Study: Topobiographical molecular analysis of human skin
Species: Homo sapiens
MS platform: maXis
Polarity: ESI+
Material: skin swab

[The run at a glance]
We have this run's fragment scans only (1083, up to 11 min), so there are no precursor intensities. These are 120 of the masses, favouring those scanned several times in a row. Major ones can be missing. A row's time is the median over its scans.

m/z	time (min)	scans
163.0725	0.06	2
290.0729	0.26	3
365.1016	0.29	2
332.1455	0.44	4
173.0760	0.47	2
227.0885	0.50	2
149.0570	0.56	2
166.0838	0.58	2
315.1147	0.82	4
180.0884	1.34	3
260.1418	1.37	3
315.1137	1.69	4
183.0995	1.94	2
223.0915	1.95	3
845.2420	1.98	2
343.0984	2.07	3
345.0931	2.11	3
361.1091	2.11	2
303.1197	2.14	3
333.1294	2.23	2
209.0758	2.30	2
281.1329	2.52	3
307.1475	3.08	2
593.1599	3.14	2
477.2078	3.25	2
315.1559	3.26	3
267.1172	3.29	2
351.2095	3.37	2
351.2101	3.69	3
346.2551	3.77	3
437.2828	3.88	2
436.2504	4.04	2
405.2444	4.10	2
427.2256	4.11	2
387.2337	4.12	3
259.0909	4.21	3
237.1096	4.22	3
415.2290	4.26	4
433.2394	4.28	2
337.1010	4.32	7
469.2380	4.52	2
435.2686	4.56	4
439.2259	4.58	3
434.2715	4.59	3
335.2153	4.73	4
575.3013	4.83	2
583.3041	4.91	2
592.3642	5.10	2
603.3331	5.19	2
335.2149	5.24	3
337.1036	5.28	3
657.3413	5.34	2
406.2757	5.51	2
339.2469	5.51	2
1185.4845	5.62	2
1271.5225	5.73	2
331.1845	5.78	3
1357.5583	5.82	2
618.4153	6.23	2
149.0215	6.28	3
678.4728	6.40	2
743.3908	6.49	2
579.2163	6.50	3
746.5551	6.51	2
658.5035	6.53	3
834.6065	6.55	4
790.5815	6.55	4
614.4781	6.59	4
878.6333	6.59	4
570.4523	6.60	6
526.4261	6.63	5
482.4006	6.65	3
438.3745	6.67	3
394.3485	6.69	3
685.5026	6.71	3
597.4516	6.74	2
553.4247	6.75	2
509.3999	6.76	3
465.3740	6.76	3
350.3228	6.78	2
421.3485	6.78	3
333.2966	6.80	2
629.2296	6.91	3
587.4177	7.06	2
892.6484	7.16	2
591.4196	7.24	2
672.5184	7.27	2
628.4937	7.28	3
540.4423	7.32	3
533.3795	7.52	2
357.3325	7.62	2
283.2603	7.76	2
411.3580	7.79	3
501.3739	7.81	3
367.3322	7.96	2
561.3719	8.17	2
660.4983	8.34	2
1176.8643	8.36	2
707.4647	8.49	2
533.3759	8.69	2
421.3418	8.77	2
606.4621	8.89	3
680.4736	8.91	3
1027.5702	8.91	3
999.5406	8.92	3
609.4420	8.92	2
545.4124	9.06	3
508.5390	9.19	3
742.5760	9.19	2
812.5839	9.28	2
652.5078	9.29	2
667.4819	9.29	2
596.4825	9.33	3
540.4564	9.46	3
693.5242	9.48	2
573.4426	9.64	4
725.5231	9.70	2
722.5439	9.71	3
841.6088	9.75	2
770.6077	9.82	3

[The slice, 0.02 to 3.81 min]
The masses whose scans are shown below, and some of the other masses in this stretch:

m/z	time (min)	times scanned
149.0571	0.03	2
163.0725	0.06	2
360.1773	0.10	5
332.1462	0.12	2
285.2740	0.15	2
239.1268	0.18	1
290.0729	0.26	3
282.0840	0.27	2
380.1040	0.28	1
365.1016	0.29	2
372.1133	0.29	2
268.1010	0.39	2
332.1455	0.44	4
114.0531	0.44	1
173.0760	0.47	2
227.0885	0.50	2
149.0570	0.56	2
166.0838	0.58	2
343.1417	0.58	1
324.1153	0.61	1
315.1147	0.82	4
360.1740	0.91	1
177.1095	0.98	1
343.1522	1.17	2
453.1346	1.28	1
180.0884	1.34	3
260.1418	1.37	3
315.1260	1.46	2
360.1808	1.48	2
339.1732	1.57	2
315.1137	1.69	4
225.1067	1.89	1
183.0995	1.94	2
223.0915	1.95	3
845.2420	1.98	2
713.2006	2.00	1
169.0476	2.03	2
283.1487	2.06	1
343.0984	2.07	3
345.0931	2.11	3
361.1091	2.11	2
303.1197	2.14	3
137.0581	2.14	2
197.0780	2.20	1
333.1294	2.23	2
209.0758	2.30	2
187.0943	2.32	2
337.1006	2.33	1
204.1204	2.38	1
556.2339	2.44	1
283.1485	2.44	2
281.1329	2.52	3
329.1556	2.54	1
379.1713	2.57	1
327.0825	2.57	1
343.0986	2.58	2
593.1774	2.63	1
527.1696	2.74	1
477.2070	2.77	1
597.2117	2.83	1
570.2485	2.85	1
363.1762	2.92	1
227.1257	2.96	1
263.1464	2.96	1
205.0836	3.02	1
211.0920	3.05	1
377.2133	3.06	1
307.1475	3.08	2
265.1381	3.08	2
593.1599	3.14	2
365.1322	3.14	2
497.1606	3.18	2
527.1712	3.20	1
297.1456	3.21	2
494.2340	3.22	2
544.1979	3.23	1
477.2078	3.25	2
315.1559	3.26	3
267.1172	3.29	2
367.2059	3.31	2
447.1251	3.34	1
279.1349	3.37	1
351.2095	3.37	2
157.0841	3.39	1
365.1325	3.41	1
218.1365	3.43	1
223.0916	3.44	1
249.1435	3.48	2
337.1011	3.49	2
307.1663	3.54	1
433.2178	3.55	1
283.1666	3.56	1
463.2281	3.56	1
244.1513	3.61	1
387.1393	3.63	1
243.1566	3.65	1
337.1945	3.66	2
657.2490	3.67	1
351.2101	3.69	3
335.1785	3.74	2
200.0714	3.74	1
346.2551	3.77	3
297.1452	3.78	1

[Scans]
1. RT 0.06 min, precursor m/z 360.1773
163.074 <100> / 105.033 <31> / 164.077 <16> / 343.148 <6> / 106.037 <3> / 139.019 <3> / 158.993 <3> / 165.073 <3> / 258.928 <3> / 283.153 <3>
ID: Likely Di(propylene glycol) dibenzoate, CC(COCC(C)OC(=O)c1ccccc1)OC(=O)c1ccccc1 or a close isomer (C20H22O5, [M+NH4]+). Estimated probability 0.82.
Candidates for C20H22O5 [M+NH4]+, with the chance of each:
Di(propylene glycol) dibenzoate, CC(COCC(C)OC(=O)c1ccccc1)OC(=O)c1ccccc1 (31%)
2-(2-benzoyloxypropoxy)propyl benzoate, CC(COC(=O)c1ccccc1)OCC(C)OC(=O)c1ccccc1 (14%)
2-(1-benzoyloxypropan-2-yloxy)propyl benzoate, CC(COC(=O)c1ccccc1)OC(C)COC(=O)c1ccccc1 (6%)
3-(3-benzoyloxypropoxy)propyl benzoate, O=C(OCCCOCCCOC(=O)c1ccccc1)c1ccccc1 (4%)
something else (45%)
Peak assignments:
m/z 163.074 C10H11O2+ (C10H15NO3 lost)
m/z 105.033 C7H5O+

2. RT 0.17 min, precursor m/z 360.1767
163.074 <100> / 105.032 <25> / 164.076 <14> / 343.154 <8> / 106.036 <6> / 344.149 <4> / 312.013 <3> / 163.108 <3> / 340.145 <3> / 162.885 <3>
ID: Likely Di(propylene glycol) dibenzoate, CC(COCC(C)OC(=O)c1ccccc1)OC(=O)c1ccccc1 or a close isomer (C20H22O5, [M+NH4]+). Estimated probability 0.81. Class: Benzene and substituted derivatives.
Candidates for C20H22O5 [M+NH4]+, with the chance of each:
Di(propylene glycol) dibenzoate, CC(COCC(C)OC(=O)c1ccccc1)OC(=O)c1ccccc1 (31%)
2-(2-benzoyloxypropoxy)propyl benzoate, CC(COC(=O)c1ccccc1)OCC(C)OC(=O)c1ccccc1 (14%)
2-(1-benzoyloxypropan-2-yloxy)propyl benzoate, CC(COC(=O)c1ccccc1)OC(C)COC(=O)c1ccccc1 (6%)
3-(3-benzoyloxypropoxy)propyl benzoate, O=C(OCCCOCCCOC(=O)c1ccccc1)c1ccccc1 (4%)
something else (45%)
Peak assignments:
m/z 344.149 C19H22NO5+ (CH4 lost)
m/z 343.154 C20H23O5+ (NH3 lost)
m/z 163.074 C10H11O2+ (C10H15NO3 lost)
m/z 105.032 C7H5O+

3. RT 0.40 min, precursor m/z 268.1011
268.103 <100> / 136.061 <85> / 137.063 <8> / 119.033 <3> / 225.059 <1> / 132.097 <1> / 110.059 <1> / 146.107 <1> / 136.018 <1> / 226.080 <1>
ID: Likely Adenosine, Nc1ncnc2c1ncn2C1OC(CO)C(O)C1O (C10H13N5O4, [M+H]+). Estimated probability 0.75.
Candidates for C10H13N5O4 [M+H]+, with the chance of each:
Adenosine, Nc1ncnc2c1ncn2C1OC(CO)C(O)C1O (75%)
something else (25%)
Peak assignments:
m/z 268.103 precursor
m/z 136.061 C5H6N5+ protonated adenine

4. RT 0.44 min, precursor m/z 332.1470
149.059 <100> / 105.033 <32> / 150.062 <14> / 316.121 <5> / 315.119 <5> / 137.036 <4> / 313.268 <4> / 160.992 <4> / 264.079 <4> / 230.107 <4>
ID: Tentatively Diethylene glycol dibenzoate, O=C(OCCOCCOC(=O)c1ccccc1)c1ccccc1 or a related isomer (C18H18O5, [M+NH4]+). Estimated probability 0.54.
Candidates for C18H18O5 [M+NH4]+, with the chance of each:
Diethylene glycol dibenzoate, O=C(OCCOCCOC(=O)c1ccccc1)c1ccccc1 (44%)
something else (56%)
Peak assignments:
m/z 315.119 C18H19O5+ (NH3 lost)
m/z 149.059 C9H9O2+ (C9H13NO3 lost)
m/z 105.033 C7H5O+

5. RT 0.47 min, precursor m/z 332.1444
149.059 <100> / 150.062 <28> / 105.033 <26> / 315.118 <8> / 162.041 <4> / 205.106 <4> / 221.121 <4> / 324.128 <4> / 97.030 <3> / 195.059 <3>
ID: Tentatively Diethylene glycol dibenzoate, O=C(OCCOCCOC(=O)c1ccccc1)c1ccccc1 or a related isomer (C18H18O5, [M+NH4]+). Estimated probability 0.54.
Candidates for C18H18O5 [M+NH4]+, with the chance of each:
Diethylene glycol dibenzoate, O=C(OCCOCCOC(=O)c1ccccc1)c1ccccc1 (45%)
something else (55%)
Peak assignments:
m/z 315.118 C18H19O5+ (NH3 lost)
m/z 149.059 C9H9O2+ (C9H13NO3 lost)
m/z 105.033 C7H5O+

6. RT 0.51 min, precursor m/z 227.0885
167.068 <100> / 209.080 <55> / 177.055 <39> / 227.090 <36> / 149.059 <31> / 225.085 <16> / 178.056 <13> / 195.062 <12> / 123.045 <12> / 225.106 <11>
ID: Best ion formula, uncertain: C11H15O5+. Estimated probability 0.58.
Candidates for C11H14O5 [M+H]+, with the chance of each:
1-(4-hydroxy-2,6-dimethoxyphenyl)-2-methoxyethanone, COCC(=O)c1c(OC)cc(O)cc1OC (19%)
something else (81%)
Peak assignments:
m/z 209.080 C11H13O4+ (H2O lost)
m/z 177.055 C10H9O3+
m/z 167.068 C9H11O3+ (C2H4O2 lost)
m/z 149.059 C9H9O2+ (C2H6O3 lost)

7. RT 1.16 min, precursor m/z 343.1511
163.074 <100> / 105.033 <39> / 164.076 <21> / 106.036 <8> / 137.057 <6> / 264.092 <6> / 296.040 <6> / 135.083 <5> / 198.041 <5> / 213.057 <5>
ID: [M+H]+ of C20H22O5; best candidate, uncertain: Di(propylene glycol) dibenzoate, CC(COCC(C)OC(=O)c1ccccc1)OC(=O)c1ccccc1. A better scan would help confirm this. Estimated probability 0.52.
Candidates for C20H22O5 [M+H]+, with the chance of each:
Di(propylene glycol) dibenzoate, CC(COCC(C)OC(=O)c1ccccc1)OC(=O)c1ccccc1 (52%)
2-(2-benzoyloxypropoxy)propyl benzoate, CC(COC(=O)c1ccccc1)OCC(C)OC(=O)c1ccccc1 (16%)
3-(3-benzoyloxypropoxy)propyl benzoate, O=C(OCCCOCCCOC(=O)c1ccccc1)c1ccccc1 (5%)
2-(1-benzoyloxypropan-2-yloxy)propyl benzoate, CC(COC(=O)c1ccccc1)OC(C)COC(=O)c1ccccc1 (5%)
something else (22%)
Peak assignments:
m/z 163.074 C10H11O2+ (C10H12O3 lost)
m/z 105.033 C7H5O+

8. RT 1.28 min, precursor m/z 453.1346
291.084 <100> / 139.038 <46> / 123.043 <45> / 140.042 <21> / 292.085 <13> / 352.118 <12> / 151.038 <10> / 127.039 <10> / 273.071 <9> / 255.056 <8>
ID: Ion C21H25O11+, likely [M+H]+ of C21H24O11; structure open. Estimated probability 0.76. Class: Flavonoids.
Candidates for C21H24O11 [M+H]+, with the chance of each:
Catechin 7-O-glucopyranoside, OCC1OC(Oc2cc(O)c3c(c2)OC(c2ccc(O)c(O)c2)C(O)C3)C(O)C(O)C1O (18%)
Catechin 3-O-glucose, OCC1OC(OC2Cc3c(O)cc(O)cc3OC2c2ccc(O)c(O)c2)C(O)C(O)C1O (14%)
Catechin-5-O-glucoside, OCC1OC(Oc2cc(O)cc3c2CC(O)C(c2ccc(O)c(O)c2)O3)C(O)C(O)C1O (12%)
Catechin 3'-glucoside, OCC1OC(Oc2cc(C3Oc4cc(O)cc(O)c4CC3O)ccc2O)C(O)C(O)C1O (4%)
OCC1OC(CO)(OC2Cc3c(O)cc(O)cc3OC2c2ccc(O)c(O)c2)C(O)C1O (4%)
something else (48%)
Peak assignments:
m/z 291.084 C15H15O6+ (C6H10O5 lost)
m/z 273.071 C15H13O5+ (C6H12O6 lost)
m/z 151.038 C8H7O3+
m/z 139.038 C7H7O3+
m/z 127.039 C6H7O3+
m/z 123.043 C7H7O2+

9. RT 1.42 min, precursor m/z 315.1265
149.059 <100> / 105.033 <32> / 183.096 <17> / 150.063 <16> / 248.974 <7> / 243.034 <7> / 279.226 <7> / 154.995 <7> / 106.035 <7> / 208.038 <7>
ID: Likely Diethylene glycol dibenzoate, O=C(OCCOCCOC(=O)c1ccccc1)c1ccccc1 (C18H18O5, [M+H]+). Estimated probability 0.83.
Candidates for C18H18O5 [M+H]+, with the chance of each:
Diethylene glycol dibenzoate, O=C(OCCOCCOC(=O)c1ccccc1)c1ccccc1 (83%)
something else (17%)
Peak assignments:
m/z 149.059 C9H9O2+ (C9H10O3 lost)
m/z 105.033 C7H5O+ benzoyl

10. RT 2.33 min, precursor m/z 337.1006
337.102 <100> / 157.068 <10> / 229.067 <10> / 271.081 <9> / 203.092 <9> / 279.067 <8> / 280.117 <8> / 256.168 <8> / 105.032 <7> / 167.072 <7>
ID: Best ion formula, uncertain: C18H18NaO5+. This ion alone may not settle the call.

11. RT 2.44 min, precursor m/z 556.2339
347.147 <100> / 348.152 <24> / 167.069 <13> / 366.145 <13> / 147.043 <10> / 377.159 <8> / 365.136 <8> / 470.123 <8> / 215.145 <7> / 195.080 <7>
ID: Best ion formula, uncertain: C26H38NO12+. Estimated probability 0.50.
Peak assignments:
m/z 470.123 C20H24NO12+ (C6H14 lost)
m/z 377.159 C20H25O7+ (C6H13NO5 lost)
m/z 347.147 C19H23O6+
m/z 195.080 C14H11O+
m/z 167.069 C9H11O3+
m/z 147.043 C9H7O2+

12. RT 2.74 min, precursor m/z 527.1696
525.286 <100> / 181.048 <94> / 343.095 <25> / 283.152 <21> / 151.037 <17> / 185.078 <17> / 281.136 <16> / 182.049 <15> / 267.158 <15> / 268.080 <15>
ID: Ion C24H31O13+, likely [M+H]+ of C24H30O13; structure open. A better scan would help confirm this. Estimated probability 0.72.
Candidates for C24H30O13 [M+H]+, with the chance of each:
COc1cc(C(=O)OCC2OC(Oc3cc(OC)c(OC)c(OC)c3)C(O)C(O)C2O)cc(OC)c1O (15%)
COc1cc(OC)c(OC2OC(COC(=O)c3cc(OC)c(O)c(OC)c3)C(O)C(O)C2O)c(OC)c1 (in silico) (3%)
something else (82%)
Peak assignments:
m/z 283.152 C15H23O5+
m/z 281.136 C15H21O5+
m/z 267.158 C15H23O4+
m/z 185.078 C9H13O4+
m/z 181.048 C9H9O4+
m/z 151.037 C8H7O3+

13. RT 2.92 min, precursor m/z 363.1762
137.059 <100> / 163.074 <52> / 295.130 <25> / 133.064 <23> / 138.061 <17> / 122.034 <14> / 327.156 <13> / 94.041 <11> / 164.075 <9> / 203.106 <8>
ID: Best ion formula, uncertain: C20H27O6+. A better scan would help confirm this. Estimated probability 0.85.
Candidates for C20H26O6 [M+H]+, with the chance of each:
Secoisolariciresinol, COc1cc(CC(CO)C(CO)Cc2ccc(O)c(OC)c2)ccc1O (23%)
COc1cc(CC(CO)C(CO)Cc2ccc(O)c(CO)c2)ccc1O (5%)
Tetrahydrodehydrodiconiferyl alcohol, COc1cc(CC(CO)c2cc(CCCO)cc(OC)c2O)ccc1O (5%)
something else (67%)
Peak assignments:
m/z 327.156 C20H23O4+ (2 H2O lost)
m/z 295.130 C19H19O3+
m/z 203.106 C13H15O2+ (C7H12O4 lost)
m/z 163.074 C10H11O2+
m/z 137.059 C8H9O2+
m/z 133.064 C9H9O+

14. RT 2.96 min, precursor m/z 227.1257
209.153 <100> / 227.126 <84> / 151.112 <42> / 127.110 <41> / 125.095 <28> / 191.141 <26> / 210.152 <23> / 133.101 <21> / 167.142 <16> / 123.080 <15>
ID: Best ion formula, uncertain: C12H19O4+. May be an in-source fragment.

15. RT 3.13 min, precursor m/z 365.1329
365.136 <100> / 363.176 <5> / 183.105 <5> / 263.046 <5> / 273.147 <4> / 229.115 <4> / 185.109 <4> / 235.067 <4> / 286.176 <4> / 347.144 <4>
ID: Best ion formula, uncertain: C20H22NaO5+. This ion alone may not settle the call.

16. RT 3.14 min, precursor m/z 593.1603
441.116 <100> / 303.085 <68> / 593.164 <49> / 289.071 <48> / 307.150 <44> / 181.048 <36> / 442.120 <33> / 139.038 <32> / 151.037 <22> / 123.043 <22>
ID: Best ion formula, uncertain: C31H29O12+. Estimated probability 0.58.
Candidates for C31H28O12 [M+H]+, with the chance of each:
8,8'-Methylenebiscatechin, Oc1ccc(C2Oc3c(Cc4c(O)cc(O)c5c4OC(c4ccc(O)c(O)c4)C(O)C5)c(O)cc(O)c3CC2O)cc1O (44%)
something else (56%)
Peak assignments:
m/z 593.164 precursor
m/z 441.116 C23H21O9+ (C8H8O3 lost)
m/z 303.085 C16H15O6+
m/z 289.071 C15H13O6+
m/z 181.048 C9H9O4+
m/z 151.037 C8H7O3+
m/z 139.038 C7H7O3+
m/z 123.043 C7H7O2+

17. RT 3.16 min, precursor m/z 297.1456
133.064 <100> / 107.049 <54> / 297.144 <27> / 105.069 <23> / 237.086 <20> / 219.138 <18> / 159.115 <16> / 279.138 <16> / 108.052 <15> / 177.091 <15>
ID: Best ion formula, uncertain: C19H21O3+. A better scan would help confirm this. Estimated probability 0.84.
Peak assignments:
m/z 297.144 precursor
m/z 279.138 C19H19O2+ (H2O lost)
m/z 177.091 C11H13O2+ (C8H8O lost)
m/z 159.115 C12H15+ (C7H6O3 lost)
m/z 133.064 C9H9O+ (C10H12O2 lost)
m/z 107.049 C7H7O+ (C12H14O2 lost)
m/z 105.069 C8H9+ (C11H12O3 lost)

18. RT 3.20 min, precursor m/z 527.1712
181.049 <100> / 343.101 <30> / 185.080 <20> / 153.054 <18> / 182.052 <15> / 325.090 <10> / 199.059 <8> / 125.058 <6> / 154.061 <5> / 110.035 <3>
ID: Tentatively COc1cc(C(=O)OCC2OC(Oc3cc(OC)c(OC)c(OC)c3)C(O)C(O)C2O)cc(OC)c1O or a related isomer (C24H30O13, [M+H]+). Estimated probability 0.53. Class: Tannins.
Candidates for C24H30O13 [M+H]+, with the chance of each:
COc1cc(C(=O)OCC2OC(Oc3cc(OC)c(OC)c(OC)c3)C(O)C(O)C2O)cc(OC)c1O (12%)
COc1cc(OC)c(OC2OC(COC(=O)c3cc(OC)c(O)c(OC)c3)C(O)C(O)C2O)c(OC)c1 (in silico) (4%)
something else (84%)
Peak assignments:
m/z 343.101 C15H19O9+ (C9H12O4 lost)
m/z 325.090 C15H17O8+
m/z 199.059 C9H11O5+
m/z 185.080 C9H13O4+
m/z 181.049 C9H9O4+
m/z 153.054 C8H9O3+
m/z 125.058 C7H9O2+

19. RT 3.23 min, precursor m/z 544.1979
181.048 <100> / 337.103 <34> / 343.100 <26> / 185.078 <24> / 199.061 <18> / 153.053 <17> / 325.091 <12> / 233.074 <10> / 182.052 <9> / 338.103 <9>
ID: Comes out with scan 18, and together they fit one molecule, C24H30O13, as [M+H]+ there and [M+NH4]+ here. Tentatively COc1cc(C(=O)OCC2OC(Oc3cc(OC)c(OC)c(OC)c3)C(O)C(O)C2O)cc(OC)c1O or a related isomer (C24H30O13, [M+NH4]+). Estimated probability 0.52.
Candidates for C24H30O13 [M+NH4]+, with the chance of each:
COc1cc(C(=O)OCC2OC(Oc3cc(OC)c(OC)c(OC)c3)C(O)C(O)C2O)cc(OC)c1O (20%)
COc1cc(C(=O)OCC2OC(Oc3c(OC)cc(CO)cc3OC)C(O)C(O)C2O)cc(OC)c1O (in silico) (6%)
something else (74%)
Peak assignments:
m/z 343.100 C15H19O9+
m/z 338.103 C12H20NO10+
m/z 325.091 C15H17O8+
m/z 185.078 C9H13O4+
m/z 181.048 C9H9O4+
m/z 153.053 C8H9O3+

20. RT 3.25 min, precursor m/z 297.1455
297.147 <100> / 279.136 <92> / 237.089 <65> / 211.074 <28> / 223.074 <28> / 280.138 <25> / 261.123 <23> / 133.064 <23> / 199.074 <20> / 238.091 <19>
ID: Best ion formula, uncertain: C19H21O3+. A better scan would help confirm this. Estimated probability 0.81.
Peak assignments:
m/z 297.147 precursor
m/z 279.136 C19H19O2+ (H2O lost)
m/z 261.123 C19H17O+ (2 H2O lost)
m/z 237.089 C16H13O2+ (C3H8O lost)
m/z 223.074 C15H11O2+ (C4H10O lost)
m/z 211.074 C14H11O2+ (C5H10O lost)
m/z 199.074 C13H11O2+ (C6H10O lost)
m/z 133.064 C9H9O+ (C10H12O2 lost)

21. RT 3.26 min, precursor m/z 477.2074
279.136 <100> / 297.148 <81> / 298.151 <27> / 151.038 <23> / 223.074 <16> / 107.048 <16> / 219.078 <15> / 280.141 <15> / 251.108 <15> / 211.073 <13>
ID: Best ion formula, uncertain: C25H33O9+. A better scan would help confirm this. Estimated probability 0.85.
Peak assignments:
m/z 297.148 C19H21O3+ (C6H12O6 lost)
m/z 279.136 C19H19O2+ (C6H14O7 lost)
m/z 251.108 C17H15O2+
m/z 223.074 C15H11O2+
m/z 219.078 C16H11O+
m/z 211.073 C14H11O2+
m/z 151.038 C8H7O3+
m/z 107.048 C7H7O+

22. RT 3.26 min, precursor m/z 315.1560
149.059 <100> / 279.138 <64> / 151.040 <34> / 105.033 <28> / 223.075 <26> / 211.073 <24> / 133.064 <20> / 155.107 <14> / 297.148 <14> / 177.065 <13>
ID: Best ion formula, uncertain: C19H23O4+. A better scan would help confirm this. Estimated probability 0.81.
Peak assignments:
m/z 297.148 C19H21O3+ (H2O lost)
m/z 279.138 C19H19O2+ (2 H2O lost)
m/z 211.073 C14H11O2+ (C5H12O2 lost)
m/z 155.107 C9H15O2+ (C10H8O2 lost)
m/z 151.040 C8H7O3+ (C11H16O lost)
m/z 149.059 C9H9O2+ (C10H14O2 lost)
m/z 133.064 C9H9O+ (C10H14O3 lost)
m/z 105.033 C7H5O+

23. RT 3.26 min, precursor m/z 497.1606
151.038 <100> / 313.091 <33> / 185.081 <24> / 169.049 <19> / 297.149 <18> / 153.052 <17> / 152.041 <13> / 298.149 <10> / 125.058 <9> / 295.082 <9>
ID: Tentatively COc1cc(C(=O)OCC2OC(Oc3cc(OC)c(OC)c(OC)c3)C(O)C(O)C2O)ccc1O or a related isomer (C23H28O12, [M+H]+). Estimated probability 0.52.
Candidates for C23H28O12 [M+H]+, with the chance of each:
COc1cc(C(=O)OCC2OC(Oc3cc(OC)c(OC)c(OC)c3)C(O)C(O)C2O)ccc1O (35%)
something else (65%)
Peak assignments:
m/z 313.091 C14H17O8+ (C9H12O4 lost)
m/z 297.149 C19H21O3+
m/z 295.082 C14H15O7+
m/z 185.081 C9H13O4+
m/z 169.049 C8H9O4+
m/z 153.052 C8H9O3+
m/z 151.038 C8H7O3+
m/z 125.058 C7H9O2+

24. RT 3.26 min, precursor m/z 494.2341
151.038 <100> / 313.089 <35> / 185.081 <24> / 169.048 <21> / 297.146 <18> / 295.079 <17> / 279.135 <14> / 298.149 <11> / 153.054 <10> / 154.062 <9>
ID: Tentatively O=C(CCc1ccc(O)cc1)CC(CCc1ccc(O)cc1)OC1OC(CO)C(O)C(O)C1O or a related isomer (C25H32O9, [M+NH4]+). Estimated probability 0.54. Class: Diarylheptanoids. A better scan would help confirm this.
Peak assignments:
m/z 313.089 C14H17O8+ (C11H19NO lost)
m/z 298.149 C11H24NO8+ (C14H12O lost)
m/z 297.146 C19H21O3+ (C6H15NO6 lost)
m/z 295.079 C14H15O7+ (C11H21NO2 lost)
m/z 185.081 C9H13O4+
m/z 169.048 C8H9O4+
m/z 153.054 C8H9O3+
m/z 151.038 C8H7O3+

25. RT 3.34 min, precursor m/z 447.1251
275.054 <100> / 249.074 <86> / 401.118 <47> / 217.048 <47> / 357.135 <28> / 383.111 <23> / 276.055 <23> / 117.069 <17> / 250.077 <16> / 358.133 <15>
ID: Ion C22H23O10+, likely [M+H]+ of C22H22O10; structure open. A better scan would help confirm this. Estimated probability 0.73.
Peak assignments:
m/z 401.118 C21H21O8+ (CH2O2 lost)
m/z 383.111 C21H19O7+ (CH2O2 + H2O lost)
m/z 357.135 C20H21O6+ (C2H2O4 lost)
m/z 275.054 C14H11O6+ (C8H12O4 lost)
m/z 249.074 C13H13O5+ (C9H10O5 lost)
m/z 217.048 C12H9O4+
m/z 117.069 C9H9+

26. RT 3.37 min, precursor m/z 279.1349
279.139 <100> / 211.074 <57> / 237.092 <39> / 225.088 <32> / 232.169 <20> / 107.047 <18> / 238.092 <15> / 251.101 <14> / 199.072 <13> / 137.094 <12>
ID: Best ion formula, uncertain: C19H19O2+. May be an in-source fragment. Estimated probability 0.76.
Peak assignments:
m/z 279.139 precursor
m/z 237.092 C16H13O2+ (C3H6 lost)
m/z 225.088 C15H13O2+ (C4H6 lost)
m/z 211.074 C14H11O2+ (C5H8 lost)
m/z 199.072 C13H11O2+ (C6H8 lost)
m/z 137.094 C9H13O+ (C10H6O lost)
m/z 107.047 C7H7O+ (C12H12O lost)

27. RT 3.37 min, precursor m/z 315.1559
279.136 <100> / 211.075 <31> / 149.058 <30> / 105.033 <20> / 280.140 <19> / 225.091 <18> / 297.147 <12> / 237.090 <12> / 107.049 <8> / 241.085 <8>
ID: Ion C19H23O4+, likely [M+H]+ of C19H22O4; structure open. Estimated probability 0.83.
Peak assignments:
m/z 297.147 C19H21O3+ (H2O lost)
m/z 279.136 C19H19O2+ (2 H2O lost)
m/z 241.085 C15H13O3+ (C4H10O lost)
m/z 237.090 C16H13O2+
m/z 225.091 C15H13O2+ (C4H10O2 lost)
m/z 211.075 C14H11O2+ (C5H12O2 lost)
m/z 149.058 C9H9O2+ (C10H14O2 lost)
m/z 107.049 C7H7O+
m/z 105.033 C7H5O+

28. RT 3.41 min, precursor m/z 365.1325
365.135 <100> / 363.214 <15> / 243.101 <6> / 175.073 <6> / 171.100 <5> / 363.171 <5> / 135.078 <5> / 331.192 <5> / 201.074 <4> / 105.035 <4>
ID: Best ion formula, uncertain: C20H22NaO5+. This ion alone may not settle the call.

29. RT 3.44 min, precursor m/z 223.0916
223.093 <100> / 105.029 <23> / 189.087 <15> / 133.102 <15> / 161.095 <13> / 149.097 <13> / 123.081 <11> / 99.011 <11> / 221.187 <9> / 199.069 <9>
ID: Best ion formula, uncertain: C10H16NaO4+. This ion alone may not settle the call.

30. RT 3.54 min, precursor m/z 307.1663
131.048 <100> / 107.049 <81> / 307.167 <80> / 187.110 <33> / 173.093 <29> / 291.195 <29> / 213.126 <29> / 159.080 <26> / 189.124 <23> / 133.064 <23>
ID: Composition C21H23O2+; not identified further. A better scan would help confirm this. Estimated probability 0.90.
Peak assignments:
m/z 307.167 precursor
m/z 213.126 C15H17O+ (C6H6O lost)
m/z 189.124 C13H17O+ (C8H6O lost)
m/z 187.110 C13H15O+ (C8H8O lost)
m/z 159.080 C11H11O+ (C10H12O lost)
m/z 133.064 C9H9O+ (C12H14O lost)
m/z 131.048 C9H7O+ (C12H16O lost)
m/z 107.049 C7H7O+

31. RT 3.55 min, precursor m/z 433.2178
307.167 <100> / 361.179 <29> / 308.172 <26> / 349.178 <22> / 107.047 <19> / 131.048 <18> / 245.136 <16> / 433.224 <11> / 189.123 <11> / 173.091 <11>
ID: Ion C24H33O7+, likely [M+H]+ of C24H32O7; structure open. A better scan would help confirm this. Estimated probability 0.83.
Peak assignments:
m/z 361.179 C24H25O3+
m/z 349.178 C23H25O3+
m/z 307.167 C21H23O2+
m/z 245.136 C12H21O5+ (C12H12O2 lost)
m/z 131.048 C9H7O+
m/z 107.047 C7H7O+

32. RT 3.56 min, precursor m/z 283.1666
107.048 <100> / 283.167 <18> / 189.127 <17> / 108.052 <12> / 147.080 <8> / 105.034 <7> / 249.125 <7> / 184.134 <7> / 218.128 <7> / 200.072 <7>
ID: Composition C19H23O2+; not identified further. A better scan would help confirm this. Estimated probability 0.92.
Peak assignments:
m/z 283.167 precursor
m/z 249.125 C18H17O+
m/z 189.127 C13H17O+ (C6H6O lost)
m/z 147.080 C10H11O+ (C9H12O lost)
m/z 107.048 C7H7O+ (C12H16O lost)
m/z 105.034 C7H5O+ (C12H18O lost)

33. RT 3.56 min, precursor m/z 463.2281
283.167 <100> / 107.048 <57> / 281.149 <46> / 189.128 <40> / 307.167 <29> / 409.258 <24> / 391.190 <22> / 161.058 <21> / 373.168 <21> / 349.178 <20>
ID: Ion C25H35O8+, likely [M+H]+ of C25H34O8; structure open. A better scan would help confirm this. Estimated probability 0.81.
Peak assignments:
m/z 391.190 C25H27O4+
m/z 349.178 C23H25O3+
m/z 283.167 C19H23O2+ (C6H12O6 lost)
m/z 281.149 C19H21O2+ (C6H14O6 lost)
m/z 189.128 C13H17O+
m/z 161.058 C10H9O2+
m/z 107.048 C7H7O+

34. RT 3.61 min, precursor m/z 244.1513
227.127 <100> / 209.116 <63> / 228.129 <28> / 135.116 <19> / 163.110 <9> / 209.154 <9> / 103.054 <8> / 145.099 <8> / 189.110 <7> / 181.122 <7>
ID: Best ion formula, uncertain: C12H22NO4+. A better scan would help confirm this. Estimated probability 0.65.
Peak assignments:
m/z 227.127 C12H19O4+ (NH3 lost)
m/z 209.116 C12H17O3+ (H2O + NH3 lost)
m/z 189.110 C9H17O4+ (C3H5N lost)
m/z 181.122 C11H17O2+ (CH5NO2 lost)
m/z 163.110 C11H15O+
m/z 145.099 C11H13+
m/z 135.116 C10H15+ (C2H7NO4 lost)
m/z 103.054 C8H7+

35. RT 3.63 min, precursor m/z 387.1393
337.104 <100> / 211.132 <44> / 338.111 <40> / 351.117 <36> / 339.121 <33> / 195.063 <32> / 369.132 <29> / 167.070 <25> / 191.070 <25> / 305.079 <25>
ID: Best ion formula, uncertain: C21H23O7+. A better scan would help confirm this. Estimated probability 0.81.
Candidates for C21H22O7 [M+H]+, with the chance of each:
COc1cc(C2Oc3c(OC)cc(C=CC=O)cc3C2CO)cc(OC)c1O (25%)
something else (75%)
Peak assignments:
m/z 369.132 C21H21O6+ (H2O lost)
m/z 351.117 C21H19O5+ (2 H2O lost)
m/z 339.121 C20H19O5+ (CH4O2 lost)
m/z 337.104 C20H17O5+
m/z 305.079 C19H13O4+
m/z 195.063 C10H11O4+ (C11H12O3 lost)
m/z 191.070 C11H11O3+ (C10H12O4 lost)
m/z 167.070 C9H11O3+

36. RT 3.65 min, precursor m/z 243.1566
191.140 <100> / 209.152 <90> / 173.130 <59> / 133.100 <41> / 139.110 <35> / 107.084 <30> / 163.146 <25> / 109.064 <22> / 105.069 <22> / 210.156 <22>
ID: Ion C13H23O4+, likely [M+H]+ of C13H22O4; structure open.

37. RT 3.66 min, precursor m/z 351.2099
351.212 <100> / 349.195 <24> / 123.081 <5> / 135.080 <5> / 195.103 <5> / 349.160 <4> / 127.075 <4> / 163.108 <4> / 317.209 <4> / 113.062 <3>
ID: Best ion formula, uncertain: C18H32NaO5+. This ion alone may not settle the call.

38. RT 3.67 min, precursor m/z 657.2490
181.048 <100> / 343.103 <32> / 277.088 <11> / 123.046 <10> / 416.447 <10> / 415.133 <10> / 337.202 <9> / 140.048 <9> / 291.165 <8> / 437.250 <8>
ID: Best ion formula, uncertain: C34H41O13+. A better scan would help confirm this. Estimated probability 0.68.
Peak assignments:
m/z 415.133 C22H23O8+
m/z 343.103 C15H19O9+
m/z 337.202 C19H29O5+
m/z 277.088 C11H17O8+
m/z 181.048 C9H9O4+

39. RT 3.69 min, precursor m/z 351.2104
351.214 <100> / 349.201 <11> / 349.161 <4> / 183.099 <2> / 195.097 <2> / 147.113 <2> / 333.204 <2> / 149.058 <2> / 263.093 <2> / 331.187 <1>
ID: Best ion formula, uncertain: C18H32NaO5+. This ion alone may not settle the call.

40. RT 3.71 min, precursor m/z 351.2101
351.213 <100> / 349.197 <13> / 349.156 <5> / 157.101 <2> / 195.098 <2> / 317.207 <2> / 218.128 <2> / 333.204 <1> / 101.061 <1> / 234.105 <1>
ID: Composition C18H32NaO5+; not identified further. This ion alone may not settle the call.

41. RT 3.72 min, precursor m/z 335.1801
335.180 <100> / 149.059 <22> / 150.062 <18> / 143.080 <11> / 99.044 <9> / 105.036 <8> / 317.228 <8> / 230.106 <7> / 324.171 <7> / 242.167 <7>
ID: Best ion formula, uncertain: C17H28NaO5+. This ion alone may not settle the call.

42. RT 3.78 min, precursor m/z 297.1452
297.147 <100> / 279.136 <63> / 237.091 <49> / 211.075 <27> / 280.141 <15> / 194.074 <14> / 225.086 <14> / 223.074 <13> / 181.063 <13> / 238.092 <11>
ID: Best ion formula, uncertain: C19H21O3+. A better scan would help confirm this. Estimated probability 0.62.
Peak assignments:
m/z 297.147 precursor
m/z 279.136 C19H19O2+ (H2O lost)
m/z 237.091 C16H13O2+ (C3H8O lost)
m/z 223.074 C15H11O2+ (C4H10O lost)
m/z 211.075 C14H11O2+ (C5H10O lost)
m/z 181.063 C13H9O+ (C6H12O2 lost)

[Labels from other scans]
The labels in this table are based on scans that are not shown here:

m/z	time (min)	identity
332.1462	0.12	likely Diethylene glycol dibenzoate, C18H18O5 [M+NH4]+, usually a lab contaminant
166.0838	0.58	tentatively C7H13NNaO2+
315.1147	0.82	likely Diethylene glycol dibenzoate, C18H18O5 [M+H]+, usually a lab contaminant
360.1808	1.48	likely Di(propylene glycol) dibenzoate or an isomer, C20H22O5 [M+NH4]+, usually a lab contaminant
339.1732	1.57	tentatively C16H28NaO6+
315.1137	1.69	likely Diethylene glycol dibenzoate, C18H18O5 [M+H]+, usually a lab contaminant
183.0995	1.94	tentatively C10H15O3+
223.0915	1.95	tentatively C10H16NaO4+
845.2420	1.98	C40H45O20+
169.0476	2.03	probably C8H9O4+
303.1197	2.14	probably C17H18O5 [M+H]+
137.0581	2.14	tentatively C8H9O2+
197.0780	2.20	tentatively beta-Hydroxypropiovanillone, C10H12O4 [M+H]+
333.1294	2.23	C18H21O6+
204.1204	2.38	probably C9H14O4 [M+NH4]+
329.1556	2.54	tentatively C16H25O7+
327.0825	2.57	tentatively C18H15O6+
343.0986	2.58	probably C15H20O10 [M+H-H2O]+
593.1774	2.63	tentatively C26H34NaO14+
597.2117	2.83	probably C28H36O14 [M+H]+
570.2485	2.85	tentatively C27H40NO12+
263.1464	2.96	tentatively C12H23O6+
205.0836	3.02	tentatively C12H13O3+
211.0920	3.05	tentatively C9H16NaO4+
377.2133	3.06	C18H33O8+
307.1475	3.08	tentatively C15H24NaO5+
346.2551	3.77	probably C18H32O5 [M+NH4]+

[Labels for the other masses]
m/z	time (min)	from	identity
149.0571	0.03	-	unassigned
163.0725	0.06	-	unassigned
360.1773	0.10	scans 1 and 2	likely Di(propylene glycol) dibenzoate or an isomer, C20H22O5 [M+NH4]+, usually a lab contaminant
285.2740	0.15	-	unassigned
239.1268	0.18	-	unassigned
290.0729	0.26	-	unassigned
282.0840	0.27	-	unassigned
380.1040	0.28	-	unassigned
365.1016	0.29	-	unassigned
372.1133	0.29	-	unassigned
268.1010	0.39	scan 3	likely Adenosine, C10H13N5O4 [M+H]+
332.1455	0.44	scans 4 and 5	tentatively Diethylene glycol dibenzoate or an isomer, C18H18O5 [M+NH4]+, usually a lab contaminant
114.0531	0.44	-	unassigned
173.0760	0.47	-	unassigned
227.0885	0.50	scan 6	tentatively C11H15O5+
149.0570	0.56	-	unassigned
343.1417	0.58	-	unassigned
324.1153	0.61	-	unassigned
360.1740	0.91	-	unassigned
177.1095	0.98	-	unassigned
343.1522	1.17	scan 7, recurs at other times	tentatively Di(propylene glycol) dibenzoate, C20H22O5 [M+H]+, usually a lab contaminant (perhaps background, or a peak's tail)
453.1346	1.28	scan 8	probably C21H24O11 [M+H]+
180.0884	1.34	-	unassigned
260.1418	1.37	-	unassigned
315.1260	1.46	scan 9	likely Diethylene glycol dibenzoate, C18H18O5 [M+H]+, usually a lab contaminant
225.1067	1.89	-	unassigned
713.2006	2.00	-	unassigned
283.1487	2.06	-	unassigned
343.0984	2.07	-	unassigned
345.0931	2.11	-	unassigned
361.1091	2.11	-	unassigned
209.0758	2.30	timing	probably [M+Na]+ of the molecule that gives 204.1204 (C9H14O4)
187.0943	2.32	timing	probably [M+H]+ of the molecule that gives 204.1204 (C9H14O4)
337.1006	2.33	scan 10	tentatively C18H18NaO5+
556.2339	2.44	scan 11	tentatively C26H38NO12+
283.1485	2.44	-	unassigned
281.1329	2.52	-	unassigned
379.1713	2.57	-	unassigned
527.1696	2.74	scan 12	probably C24H30O13 [M+H]+
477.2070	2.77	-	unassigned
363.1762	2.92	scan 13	tentatively C20H27O6+
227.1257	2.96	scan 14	tentatively C12H19O4+
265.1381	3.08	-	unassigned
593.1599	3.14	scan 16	tentatively C31H29O12+
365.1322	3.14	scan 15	tentatively C20H22NaO5+
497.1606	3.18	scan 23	tentatively COc1cc(C(=O)OCC2OC(Oc3cc(OC)c(OC)c(OC)c3)C(O)C(O)C2O)ccc1O or an isomer, C23H28O12 [M+H]+
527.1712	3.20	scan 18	tentatively COc1cc(C(=O)OCC2OC(Oc3cc(OC)c(OC)c(OC)c3)C(O)C(O)C2O)cc(OC)c1O or an isomer, C24H30O13 [M+H]+
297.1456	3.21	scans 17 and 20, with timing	probably [M+H-H2O]+ of the molecule that gives 315.1559 (C19H22O4)
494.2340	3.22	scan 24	tentatively O=C(CCc1ccc(O)cc1)CC(CCc1ccc(O)cc1)OC1OC(CO)C(O)C(O)C1O or an isomer, C25H32O9 [M+NH4]+
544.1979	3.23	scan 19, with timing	probably [M+NH4]+ of the molecule that gives 527.1712 (C24H30O13)
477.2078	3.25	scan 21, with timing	probably [M+H]+ of the molecule that gives 494.2340 (C25H32O9)
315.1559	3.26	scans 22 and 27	probably C19H22O4 [M+H]+
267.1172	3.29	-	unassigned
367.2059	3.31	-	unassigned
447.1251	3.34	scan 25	probably C22H22O10 [M+H]+
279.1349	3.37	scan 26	tentatively C19H19O2+
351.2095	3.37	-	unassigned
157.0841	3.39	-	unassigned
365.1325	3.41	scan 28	tentatively C20H22NaO5+
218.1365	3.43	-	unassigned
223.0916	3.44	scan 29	tentatively C10H16NaO4+
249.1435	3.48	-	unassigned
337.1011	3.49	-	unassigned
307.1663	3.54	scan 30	probably C21H23O2+
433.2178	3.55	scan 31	probably C24H32O7 [M+H]+
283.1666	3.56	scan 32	probably C19H23O2+
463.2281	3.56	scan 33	probably C25H34O8 [M+H]+
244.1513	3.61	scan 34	tentatively C12H22NO4+
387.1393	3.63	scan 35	tentatively C21H23O7+
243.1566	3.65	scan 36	probably C13H22O4 [M+H]+
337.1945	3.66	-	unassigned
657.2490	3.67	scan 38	tentatively C34H41O13+
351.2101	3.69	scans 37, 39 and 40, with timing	probably [M+Na]+ of the molecule that gives 346.2551 (C18H32O5)
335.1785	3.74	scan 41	tentatively C17H28NaO5+
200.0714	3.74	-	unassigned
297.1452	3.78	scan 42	tentatively C19H21O3+

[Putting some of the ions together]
- At 2.38 min, 3 masses probably come from one molecule, C9H14O4: 204.1204 [M+NH4]+, 187.0943 [M+H]+ and 209.0758 [M+Na]+.
- At 3.20 min, 2 masses probably come from one molecule, tentatively COc1cc(C(=O)OCC2OC(Oc3cc(OC)c(OC)c(OC)c3)C(O)C(O)C2O)cc(OC)c1O or an isomer (C24H30O13): 527.1712 [M+H]+ and 544.1979 [M+NH4]+.
- At 3.22 min, 2 masses probably come from one molecule, tentatively O=C(CCc1ccc(O)cc1)CC(CCc1ccc(O)cc1)OC1OC(CO)C(O)C(O)C1O or an isomer (C25H32O9): 494.2340 [M+NH4]+ and 477.2078 [M+H]+.
- At 3.26 min, 2 masses probably come from one molecule, C19H22O4: 315.1559 [M+H]+ and 297.1456 [M+H-H2O]+.
- At 3.77 min, 2 masses probably come from one molecule, C18H32O5: 346.2551 [M+NH4]+ and 351.2101 [M+Na]+.